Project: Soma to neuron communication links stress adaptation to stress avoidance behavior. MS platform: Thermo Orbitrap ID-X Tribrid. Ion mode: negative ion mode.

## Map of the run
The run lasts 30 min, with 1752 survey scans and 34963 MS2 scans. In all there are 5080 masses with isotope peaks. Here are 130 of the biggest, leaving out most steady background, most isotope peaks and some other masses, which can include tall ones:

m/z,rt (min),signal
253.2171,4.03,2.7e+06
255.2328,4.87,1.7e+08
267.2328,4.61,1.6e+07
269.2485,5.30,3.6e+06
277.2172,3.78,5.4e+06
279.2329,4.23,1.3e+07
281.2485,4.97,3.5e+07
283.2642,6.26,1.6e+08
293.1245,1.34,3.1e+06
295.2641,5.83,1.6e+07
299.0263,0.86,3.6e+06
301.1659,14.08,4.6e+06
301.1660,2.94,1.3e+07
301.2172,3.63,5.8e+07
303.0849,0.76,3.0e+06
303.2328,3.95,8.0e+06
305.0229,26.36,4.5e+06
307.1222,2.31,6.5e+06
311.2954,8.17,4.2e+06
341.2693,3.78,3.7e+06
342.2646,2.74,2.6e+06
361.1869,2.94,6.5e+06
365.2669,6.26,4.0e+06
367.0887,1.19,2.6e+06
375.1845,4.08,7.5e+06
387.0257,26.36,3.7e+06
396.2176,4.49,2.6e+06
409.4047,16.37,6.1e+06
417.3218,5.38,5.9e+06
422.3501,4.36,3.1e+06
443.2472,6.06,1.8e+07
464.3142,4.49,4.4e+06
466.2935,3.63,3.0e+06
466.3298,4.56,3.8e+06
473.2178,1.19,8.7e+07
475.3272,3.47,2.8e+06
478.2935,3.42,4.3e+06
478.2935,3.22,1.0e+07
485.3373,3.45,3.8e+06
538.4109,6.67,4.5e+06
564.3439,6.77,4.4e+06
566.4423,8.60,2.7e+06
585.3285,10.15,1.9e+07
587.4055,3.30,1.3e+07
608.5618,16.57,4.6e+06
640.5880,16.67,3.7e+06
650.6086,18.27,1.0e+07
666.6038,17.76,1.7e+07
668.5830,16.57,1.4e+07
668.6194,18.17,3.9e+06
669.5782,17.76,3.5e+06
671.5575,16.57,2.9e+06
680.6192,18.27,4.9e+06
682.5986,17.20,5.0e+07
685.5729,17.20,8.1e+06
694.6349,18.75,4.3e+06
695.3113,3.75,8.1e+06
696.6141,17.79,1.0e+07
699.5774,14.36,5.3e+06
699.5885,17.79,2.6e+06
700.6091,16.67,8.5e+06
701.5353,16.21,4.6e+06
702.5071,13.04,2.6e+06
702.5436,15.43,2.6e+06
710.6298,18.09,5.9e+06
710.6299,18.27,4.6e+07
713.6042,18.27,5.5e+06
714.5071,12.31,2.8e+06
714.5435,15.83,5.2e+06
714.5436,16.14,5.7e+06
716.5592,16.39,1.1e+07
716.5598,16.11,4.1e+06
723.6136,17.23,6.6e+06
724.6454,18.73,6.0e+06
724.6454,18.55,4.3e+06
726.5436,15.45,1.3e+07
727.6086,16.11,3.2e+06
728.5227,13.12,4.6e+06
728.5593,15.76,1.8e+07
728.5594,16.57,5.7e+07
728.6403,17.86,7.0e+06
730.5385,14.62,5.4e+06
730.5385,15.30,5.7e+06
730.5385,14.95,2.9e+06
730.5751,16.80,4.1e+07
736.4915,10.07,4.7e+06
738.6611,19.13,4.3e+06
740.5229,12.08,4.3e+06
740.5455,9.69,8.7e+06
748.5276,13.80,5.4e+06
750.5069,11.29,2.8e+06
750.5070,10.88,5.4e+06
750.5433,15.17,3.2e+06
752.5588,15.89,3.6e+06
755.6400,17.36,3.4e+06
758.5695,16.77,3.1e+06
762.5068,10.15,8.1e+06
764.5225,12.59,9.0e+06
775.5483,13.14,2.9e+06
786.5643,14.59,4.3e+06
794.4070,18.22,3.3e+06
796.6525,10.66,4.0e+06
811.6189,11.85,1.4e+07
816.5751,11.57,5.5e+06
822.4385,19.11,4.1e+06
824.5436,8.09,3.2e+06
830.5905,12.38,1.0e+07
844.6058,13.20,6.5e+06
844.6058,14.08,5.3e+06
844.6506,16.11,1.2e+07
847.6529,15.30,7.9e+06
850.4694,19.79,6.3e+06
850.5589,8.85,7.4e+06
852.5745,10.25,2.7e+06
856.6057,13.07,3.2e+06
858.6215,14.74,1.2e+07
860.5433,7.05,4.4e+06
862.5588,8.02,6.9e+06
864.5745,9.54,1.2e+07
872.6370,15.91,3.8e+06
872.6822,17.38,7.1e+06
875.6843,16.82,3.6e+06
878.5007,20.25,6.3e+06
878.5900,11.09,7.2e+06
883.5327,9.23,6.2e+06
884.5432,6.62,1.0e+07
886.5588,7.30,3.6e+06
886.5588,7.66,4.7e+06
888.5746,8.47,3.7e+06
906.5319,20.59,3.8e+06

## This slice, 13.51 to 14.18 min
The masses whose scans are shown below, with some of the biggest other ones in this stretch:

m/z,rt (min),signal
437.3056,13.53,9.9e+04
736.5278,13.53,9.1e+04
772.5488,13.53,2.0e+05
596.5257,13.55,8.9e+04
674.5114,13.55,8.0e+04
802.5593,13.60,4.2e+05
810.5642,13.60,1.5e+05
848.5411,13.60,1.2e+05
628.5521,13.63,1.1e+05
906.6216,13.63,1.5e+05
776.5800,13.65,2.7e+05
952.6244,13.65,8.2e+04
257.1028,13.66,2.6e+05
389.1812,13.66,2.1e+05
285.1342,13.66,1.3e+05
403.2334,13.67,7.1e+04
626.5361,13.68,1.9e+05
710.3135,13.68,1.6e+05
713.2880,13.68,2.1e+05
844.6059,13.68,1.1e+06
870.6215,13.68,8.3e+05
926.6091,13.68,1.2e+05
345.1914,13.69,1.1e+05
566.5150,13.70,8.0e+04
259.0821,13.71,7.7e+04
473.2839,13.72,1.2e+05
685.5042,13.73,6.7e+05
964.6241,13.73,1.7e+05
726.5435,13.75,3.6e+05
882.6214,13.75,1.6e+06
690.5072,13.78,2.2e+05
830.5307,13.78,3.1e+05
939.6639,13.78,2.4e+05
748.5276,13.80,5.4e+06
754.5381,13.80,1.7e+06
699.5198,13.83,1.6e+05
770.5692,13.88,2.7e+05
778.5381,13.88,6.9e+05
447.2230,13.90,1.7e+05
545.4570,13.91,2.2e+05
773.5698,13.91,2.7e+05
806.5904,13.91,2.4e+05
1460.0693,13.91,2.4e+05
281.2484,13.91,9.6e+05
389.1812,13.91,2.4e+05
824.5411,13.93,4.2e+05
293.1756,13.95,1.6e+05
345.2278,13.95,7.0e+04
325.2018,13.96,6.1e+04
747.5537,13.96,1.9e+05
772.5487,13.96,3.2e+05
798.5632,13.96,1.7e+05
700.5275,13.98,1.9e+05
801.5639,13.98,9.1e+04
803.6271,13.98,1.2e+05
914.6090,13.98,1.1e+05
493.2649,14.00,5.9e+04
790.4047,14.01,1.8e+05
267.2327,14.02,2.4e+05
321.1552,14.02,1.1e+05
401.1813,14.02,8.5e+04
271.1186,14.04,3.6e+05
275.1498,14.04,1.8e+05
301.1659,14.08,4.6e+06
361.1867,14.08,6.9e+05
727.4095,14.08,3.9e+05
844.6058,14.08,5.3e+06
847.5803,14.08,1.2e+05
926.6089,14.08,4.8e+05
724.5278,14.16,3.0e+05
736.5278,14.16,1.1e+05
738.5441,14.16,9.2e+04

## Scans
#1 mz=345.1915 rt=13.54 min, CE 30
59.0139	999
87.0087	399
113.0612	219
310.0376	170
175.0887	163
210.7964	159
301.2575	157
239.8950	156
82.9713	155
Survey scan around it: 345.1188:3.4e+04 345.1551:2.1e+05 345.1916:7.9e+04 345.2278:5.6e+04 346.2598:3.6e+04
Composition C17H29O7-; not identified further. A better scan would help confirm this. The spectrum may be mixed.

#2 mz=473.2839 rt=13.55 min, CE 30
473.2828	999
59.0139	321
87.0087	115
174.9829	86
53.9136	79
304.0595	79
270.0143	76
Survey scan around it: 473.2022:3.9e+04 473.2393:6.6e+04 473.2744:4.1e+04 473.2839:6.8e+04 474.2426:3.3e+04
Best ion formula, uncertain: C29H42ClO3-. Another ion of the same compound would help confirm this. The spectrum may be mixed.

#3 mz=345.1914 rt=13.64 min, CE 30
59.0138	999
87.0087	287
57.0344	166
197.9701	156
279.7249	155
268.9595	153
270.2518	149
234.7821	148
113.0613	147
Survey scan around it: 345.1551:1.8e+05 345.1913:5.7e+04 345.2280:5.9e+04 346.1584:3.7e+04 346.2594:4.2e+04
Composition C17H29O7-; not identified further.

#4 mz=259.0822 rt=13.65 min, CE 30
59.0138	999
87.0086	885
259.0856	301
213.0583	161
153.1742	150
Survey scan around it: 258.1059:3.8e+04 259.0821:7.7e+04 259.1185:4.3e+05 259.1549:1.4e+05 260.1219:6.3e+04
Composition C11H15O7-; not identified further.
Ranked candidates for C11H16O7 [M-H]-: CC(=O)C1(O)OC(C)C(O)(C(C)=O)C1(O)C(C)=O (0.05) | CC(=O)C(=O)OCC(COC(=O)C(=O)O)C(C)C (0.05) | CC(=O)OC1C(C)OC(O)(C(C)=O)C1OC(C)=O (0.04) | something else (0.86)

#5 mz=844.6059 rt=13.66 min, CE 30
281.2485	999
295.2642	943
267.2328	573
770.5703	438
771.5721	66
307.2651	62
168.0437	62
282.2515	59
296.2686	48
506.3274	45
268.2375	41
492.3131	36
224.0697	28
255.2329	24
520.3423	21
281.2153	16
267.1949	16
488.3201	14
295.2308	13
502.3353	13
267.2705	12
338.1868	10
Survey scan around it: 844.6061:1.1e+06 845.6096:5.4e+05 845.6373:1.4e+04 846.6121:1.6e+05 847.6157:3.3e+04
Lipid: PC 36:2 (C44H84NO8P, [M+CH3COO]-). Sum composition; the individual chains are not resolved.

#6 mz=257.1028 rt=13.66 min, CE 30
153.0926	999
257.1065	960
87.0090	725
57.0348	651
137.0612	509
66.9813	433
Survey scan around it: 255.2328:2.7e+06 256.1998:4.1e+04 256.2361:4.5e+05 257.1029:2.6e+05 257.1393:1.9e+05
Composition C12H17O6-; not identified further.

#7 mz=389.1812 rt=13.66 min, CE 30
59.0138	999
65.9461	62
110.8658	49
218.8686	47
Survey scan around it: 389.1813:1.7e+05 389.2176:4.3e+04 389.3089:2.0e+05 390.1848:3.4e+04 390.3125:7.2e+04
Composition C18H29O9-; not identified further.

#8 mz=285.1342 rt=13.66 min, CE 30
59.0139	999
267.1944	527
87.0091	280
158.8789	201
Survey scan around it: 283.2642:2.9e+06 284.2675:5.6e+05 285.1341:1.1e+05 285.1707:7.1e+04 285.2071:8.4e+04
Composition C14H21O6-; not identified further.

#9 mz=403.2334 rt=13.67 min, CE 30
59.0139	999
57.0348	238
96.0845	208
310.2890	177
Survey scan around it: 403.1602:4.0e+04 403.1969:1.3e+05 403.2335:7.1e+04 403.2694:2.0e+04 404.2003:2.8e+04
Composition C20H35O8-; not identified further.

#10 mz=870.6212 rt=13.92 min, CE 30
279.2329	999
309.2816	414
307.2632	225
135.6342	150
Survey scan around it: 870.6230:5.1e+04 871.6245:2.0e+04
Likely the lipid PC 38:3 (C46H86NO8P, [M+CH3COO]-).

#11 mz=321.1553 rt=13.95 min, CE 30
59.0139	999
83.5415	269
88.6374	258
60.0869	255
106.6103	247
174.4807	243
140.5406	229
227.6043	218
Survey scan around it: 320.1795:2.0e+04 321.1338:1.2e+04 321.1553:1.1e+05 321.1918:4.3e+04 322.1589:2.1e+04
Composition C14H25O8-; not identified further. A better scan would help confirm this. Some main peaks are unassigned, so the spectrum may be mixed.

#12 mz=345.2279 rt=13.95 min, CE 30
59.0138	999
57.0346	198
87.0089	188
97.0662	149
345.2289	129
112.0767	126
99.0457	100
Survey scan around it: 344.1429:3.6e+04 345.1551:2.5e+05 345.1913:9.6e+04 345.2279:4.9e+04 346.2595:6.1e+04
Not annotated. The spectrum may be mixed.

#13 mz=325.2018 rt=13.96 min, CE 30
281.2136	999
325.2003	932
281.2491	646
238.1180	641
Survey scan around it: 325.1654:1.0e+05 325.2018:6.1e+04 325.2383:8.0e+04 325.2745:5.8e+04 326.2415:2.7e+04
Best ion formula, uncertain: C18H29O5-. The spectrum may be mixed.

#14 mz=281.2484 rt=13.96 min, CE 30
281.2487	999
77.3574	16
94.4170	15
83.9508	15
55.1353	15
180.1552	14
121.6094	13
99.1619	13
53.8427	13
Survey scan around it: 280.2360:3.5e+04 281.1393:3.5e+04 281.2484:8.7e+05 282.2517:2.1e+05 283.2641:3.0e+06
Best ion formula, uncertain: C18H33O2-. A better scan would help confirm this.

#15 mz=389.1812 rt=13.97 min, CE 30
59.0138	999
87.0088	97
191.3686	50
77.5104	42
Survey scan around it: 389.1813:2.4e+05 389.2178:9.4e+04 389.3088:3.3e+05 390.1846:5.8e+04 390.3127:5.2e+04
Best ion formula, uncertain: C18H29O9-. The spectrum may be mixed.

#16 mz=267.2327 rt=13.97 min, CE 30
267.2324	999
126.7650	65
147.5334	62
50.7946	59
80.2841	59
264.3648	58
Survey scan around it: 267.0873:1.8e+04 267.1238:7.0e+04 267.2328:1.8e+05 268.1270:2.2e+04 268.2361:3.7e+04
Composition C17H31O2-; not identified further. Possibly formed in the source.

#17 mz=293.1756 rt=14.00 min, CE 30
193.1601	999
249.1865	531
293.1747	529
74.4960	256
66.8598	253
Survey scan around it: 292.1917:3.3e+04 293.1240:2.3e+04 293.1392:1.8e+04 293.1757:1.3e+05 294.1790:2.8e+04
Precursor loses CO2 to 249.1865. Composition C17H25O4-; not identified further. A better scan would help confirm this.

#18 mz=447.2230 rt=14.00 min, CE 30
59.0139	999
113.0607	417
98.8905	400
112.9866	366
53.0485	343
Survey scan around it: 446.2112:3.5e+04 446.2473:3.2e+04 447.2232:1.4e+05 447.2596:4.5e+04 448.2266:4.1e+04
Best ion formula, uncertain: C21H35O10-.

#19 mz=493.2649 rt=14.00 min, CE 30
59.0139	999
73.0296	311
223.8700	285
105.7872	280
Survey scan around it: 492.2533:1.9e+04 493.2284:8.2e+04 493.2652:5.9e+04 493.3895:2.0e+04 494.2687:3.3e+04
Best ion formula, uncertain: C23H41O11-. A better scan would help confirm this. The spectrum may be mixed.

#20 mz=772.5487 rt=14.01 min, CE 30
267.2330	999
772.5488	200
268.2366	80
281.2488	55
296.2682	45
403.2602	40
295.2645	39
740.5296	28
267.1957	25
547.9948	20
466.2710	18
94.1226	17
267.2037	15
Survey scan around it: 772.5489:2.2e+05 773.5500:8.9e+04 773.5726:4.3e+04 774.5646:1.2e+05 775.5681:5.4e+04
C42H79NO9P-; most likely C42H80NO9P as [M-H]-. No structure assigned.

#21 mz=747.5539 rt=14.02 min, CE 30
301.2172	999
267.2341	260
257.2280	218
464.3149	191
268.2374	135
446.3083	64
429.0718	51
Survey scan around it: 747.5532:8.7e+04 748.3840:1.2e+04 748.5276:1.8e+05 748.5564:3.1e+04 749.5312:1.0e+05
Best ion formula, uncertain: C41H80O9P-.

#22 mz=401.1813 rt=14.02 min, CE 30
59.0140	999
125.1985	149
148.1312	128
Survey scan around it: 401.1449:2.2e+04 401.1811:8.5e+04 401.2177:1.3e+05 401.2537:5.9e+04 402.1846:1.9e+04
Composition C19H29O9-; not identified further. A better scan would help confirm this. The spectrum may be mixed.

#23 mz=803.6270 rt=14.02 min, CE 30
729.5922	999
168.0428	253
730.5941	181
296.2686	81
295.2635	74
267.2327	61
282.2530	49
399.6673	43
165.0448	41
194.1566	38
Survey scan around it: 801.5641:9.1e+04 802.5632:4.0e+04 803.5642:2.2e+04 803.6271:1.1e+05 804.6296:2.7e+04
C44H88N2O8P-; most likely C42H85N2O6P as [M+CH3COO]-. No structure assigned. Class: Sphingolipids.

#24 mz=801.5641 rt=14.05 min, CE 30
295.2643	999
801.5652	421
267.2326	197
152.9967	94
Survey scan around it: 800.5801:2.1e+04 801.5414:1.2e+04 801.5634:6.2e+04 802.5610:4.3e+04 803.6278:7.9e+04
C44H82O10P-; most likely C44H83O10P as [M-H]-. No structure assigned. Class: Glycerophospholipids.

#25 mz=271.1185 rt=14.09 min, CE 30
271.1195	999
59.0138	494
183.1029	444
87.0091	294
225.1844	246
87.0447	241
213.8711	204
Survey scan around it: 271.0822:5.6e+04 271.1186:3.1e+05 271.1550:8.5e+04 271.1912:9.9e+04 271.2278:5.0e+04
Best ion formula, uncertain: C13H19O6-.

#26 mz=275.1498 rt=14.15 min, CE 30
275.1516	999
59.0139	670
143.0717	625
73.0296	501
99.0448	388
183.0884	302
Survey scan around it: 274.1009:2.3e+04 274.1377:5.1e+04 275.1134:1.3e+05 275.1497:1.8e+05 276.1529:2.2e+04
Composition C13H23O6-; not identified further.

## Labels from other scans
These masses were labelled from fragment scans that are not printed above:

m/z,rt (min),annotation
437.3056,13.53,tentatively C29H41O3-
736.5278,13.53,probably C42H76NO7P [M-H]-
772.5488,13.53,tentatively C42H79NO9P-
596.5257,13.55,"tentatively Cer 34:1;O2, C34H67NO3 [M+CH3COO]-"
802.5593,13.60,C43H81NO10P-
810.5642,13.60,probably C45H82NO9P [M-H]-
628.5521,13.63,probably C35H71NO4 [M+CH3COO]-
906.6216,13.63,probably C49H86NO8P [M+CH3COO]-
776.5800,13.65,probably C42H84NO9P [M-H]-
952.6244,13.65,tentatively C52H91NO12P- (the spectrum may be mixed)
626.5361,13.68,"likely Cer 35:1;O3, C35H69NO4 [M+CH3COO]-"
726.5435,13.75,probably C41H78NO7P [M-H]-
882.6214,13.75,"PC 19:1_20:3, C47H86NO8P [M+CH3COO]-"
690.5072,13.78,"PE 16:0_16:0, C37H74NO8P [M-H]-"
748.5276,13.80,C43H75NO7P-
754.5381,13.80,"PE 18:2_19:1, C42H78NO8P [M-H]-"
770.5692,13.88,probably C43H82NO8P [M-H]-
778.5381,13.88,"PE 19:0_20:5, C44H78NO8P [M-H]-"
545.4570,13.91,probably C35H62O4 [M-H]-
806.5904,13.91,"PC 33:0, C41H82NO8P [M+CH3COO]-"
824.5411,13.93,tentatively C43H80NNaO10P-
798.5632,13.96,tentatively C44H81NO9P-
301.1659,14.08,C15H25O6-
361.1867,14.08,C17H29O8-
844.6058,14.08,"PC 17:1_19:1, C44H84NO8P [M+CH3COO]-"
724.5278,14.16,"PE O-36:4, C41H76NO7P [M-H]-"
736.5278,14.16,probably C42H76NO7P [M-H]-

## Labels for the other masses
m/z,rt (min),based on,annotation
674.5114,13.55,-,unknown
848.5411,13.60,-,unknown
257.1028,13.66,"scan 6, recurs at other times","C12H17O6- (perhaps background, or a peak's tail)"
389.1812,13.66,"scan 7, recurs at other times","C18H29O9- (perhaps background, or a peak's tail)"
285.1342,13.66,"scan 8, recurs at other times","C14H21O6- (perhaps background, or a peak's tail)"
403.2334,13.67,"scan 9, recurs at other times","C20H35O8- (perhaps background, or a peak's tail)"
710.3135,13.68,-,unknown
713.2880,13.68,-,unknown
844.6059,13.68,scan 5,"PC 36:2, C44H84NO8P [M+CH3COO]-"
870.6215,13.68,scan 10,"likely PC 38:3, C46H86NO8P [M+CH3COO]-"
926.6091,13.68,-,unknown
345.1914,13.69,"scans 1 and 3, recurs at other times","probably C17H29O7- (the spectrum may be mixed) (perhaps background, or a peak's tail)"
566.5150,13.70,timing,probably [M-H]- of the molecule that gives 626.5361 (likely Cer 35:1;O3)
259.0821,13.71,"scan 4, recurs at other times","C11H15O7- (perhaps background, or a peak's tail)"
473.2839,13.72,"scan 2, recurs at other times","tentatively C29H42ClO3- (the spectrum may be mixed) (perhaps background, or a peak's tail)"
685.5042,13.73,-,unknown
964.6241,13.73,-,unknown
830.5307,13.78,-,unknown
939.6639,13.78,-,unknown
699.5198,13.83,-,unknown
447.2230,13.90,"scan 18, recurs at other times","tentatively C21H35O10- (perhaps background, or a peak's tail)"
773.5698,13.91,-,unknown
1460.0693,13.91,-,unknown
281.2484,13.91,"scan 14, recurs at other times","tentatively C18H33O2- (perhaps background, or a peak's tail)"
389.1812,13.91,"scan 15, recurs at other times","tentatively C18H29O9- (the spectrum may be mixed) (perhaps background, or a peak's tail)"
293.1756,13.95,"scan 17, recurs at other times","probably C17H25O4- (perhaps background, or a peak's tail)"
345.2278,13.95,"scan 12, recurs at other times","unknown (perhaps background, or a peak's tail)"
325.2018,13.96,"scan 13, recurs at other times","tentatively C18H29O5- (the spectrum may be mixed) (perhaps background, or a peak's tail)"
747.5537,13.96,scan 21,tentatively C41H80O9P-
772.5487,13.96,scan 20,probably C42H80NO9P [M-H]-
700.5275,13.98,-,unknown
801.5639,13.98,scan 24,probably C44H83O10P [M-H]-
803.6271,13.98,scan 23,probably C42H85N2O6P [M+CH3COO]-
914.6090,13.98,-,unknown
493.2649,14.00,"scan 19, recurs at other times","tentatively C23H41O11- (the spectrum may be mixed) (perhaps background, or a peak's tail)"
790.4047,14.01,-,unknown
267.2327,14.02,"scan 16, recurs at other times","probably C17H31O2- (perhaps background, or a peak's tail)"
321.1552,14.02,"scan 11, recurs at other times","probably C14H25O8- (the spectrum may be mixed) (perhaps background, or a peak's tail)"
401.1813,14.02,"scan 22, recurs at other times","probably C19H29O9- (the spectrum may be mixed) (perhaps background, or a peak's tail)"
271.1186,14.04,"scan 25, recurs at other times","tentatively C13H19O6- (perhaps background, or a peak's tail)"
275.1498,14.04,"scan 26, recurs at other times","C13H23O6- (perhaps background, or a peak's tail)"
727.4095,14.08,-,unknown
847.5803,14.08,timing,probably [M+NO3]- of the molecule that gives 844.6058 (PC 17:1_19:1)
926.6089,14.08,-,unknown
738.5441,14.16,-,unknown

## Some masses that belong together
- At 13.68 min, 2 masses probably come from one molecule, likely Cer 35:1;O3 (C35H69NO4): 626.5361 [M+CH3COO]- and 566.5150 [M-H]-.
- At 14.08 min, 2 masses probably come from one molecule, PC 17:1_19:1 (C44H84NO8P): 844.6058 [M+CH3COO]- and 847.5803 [M+NO3]-.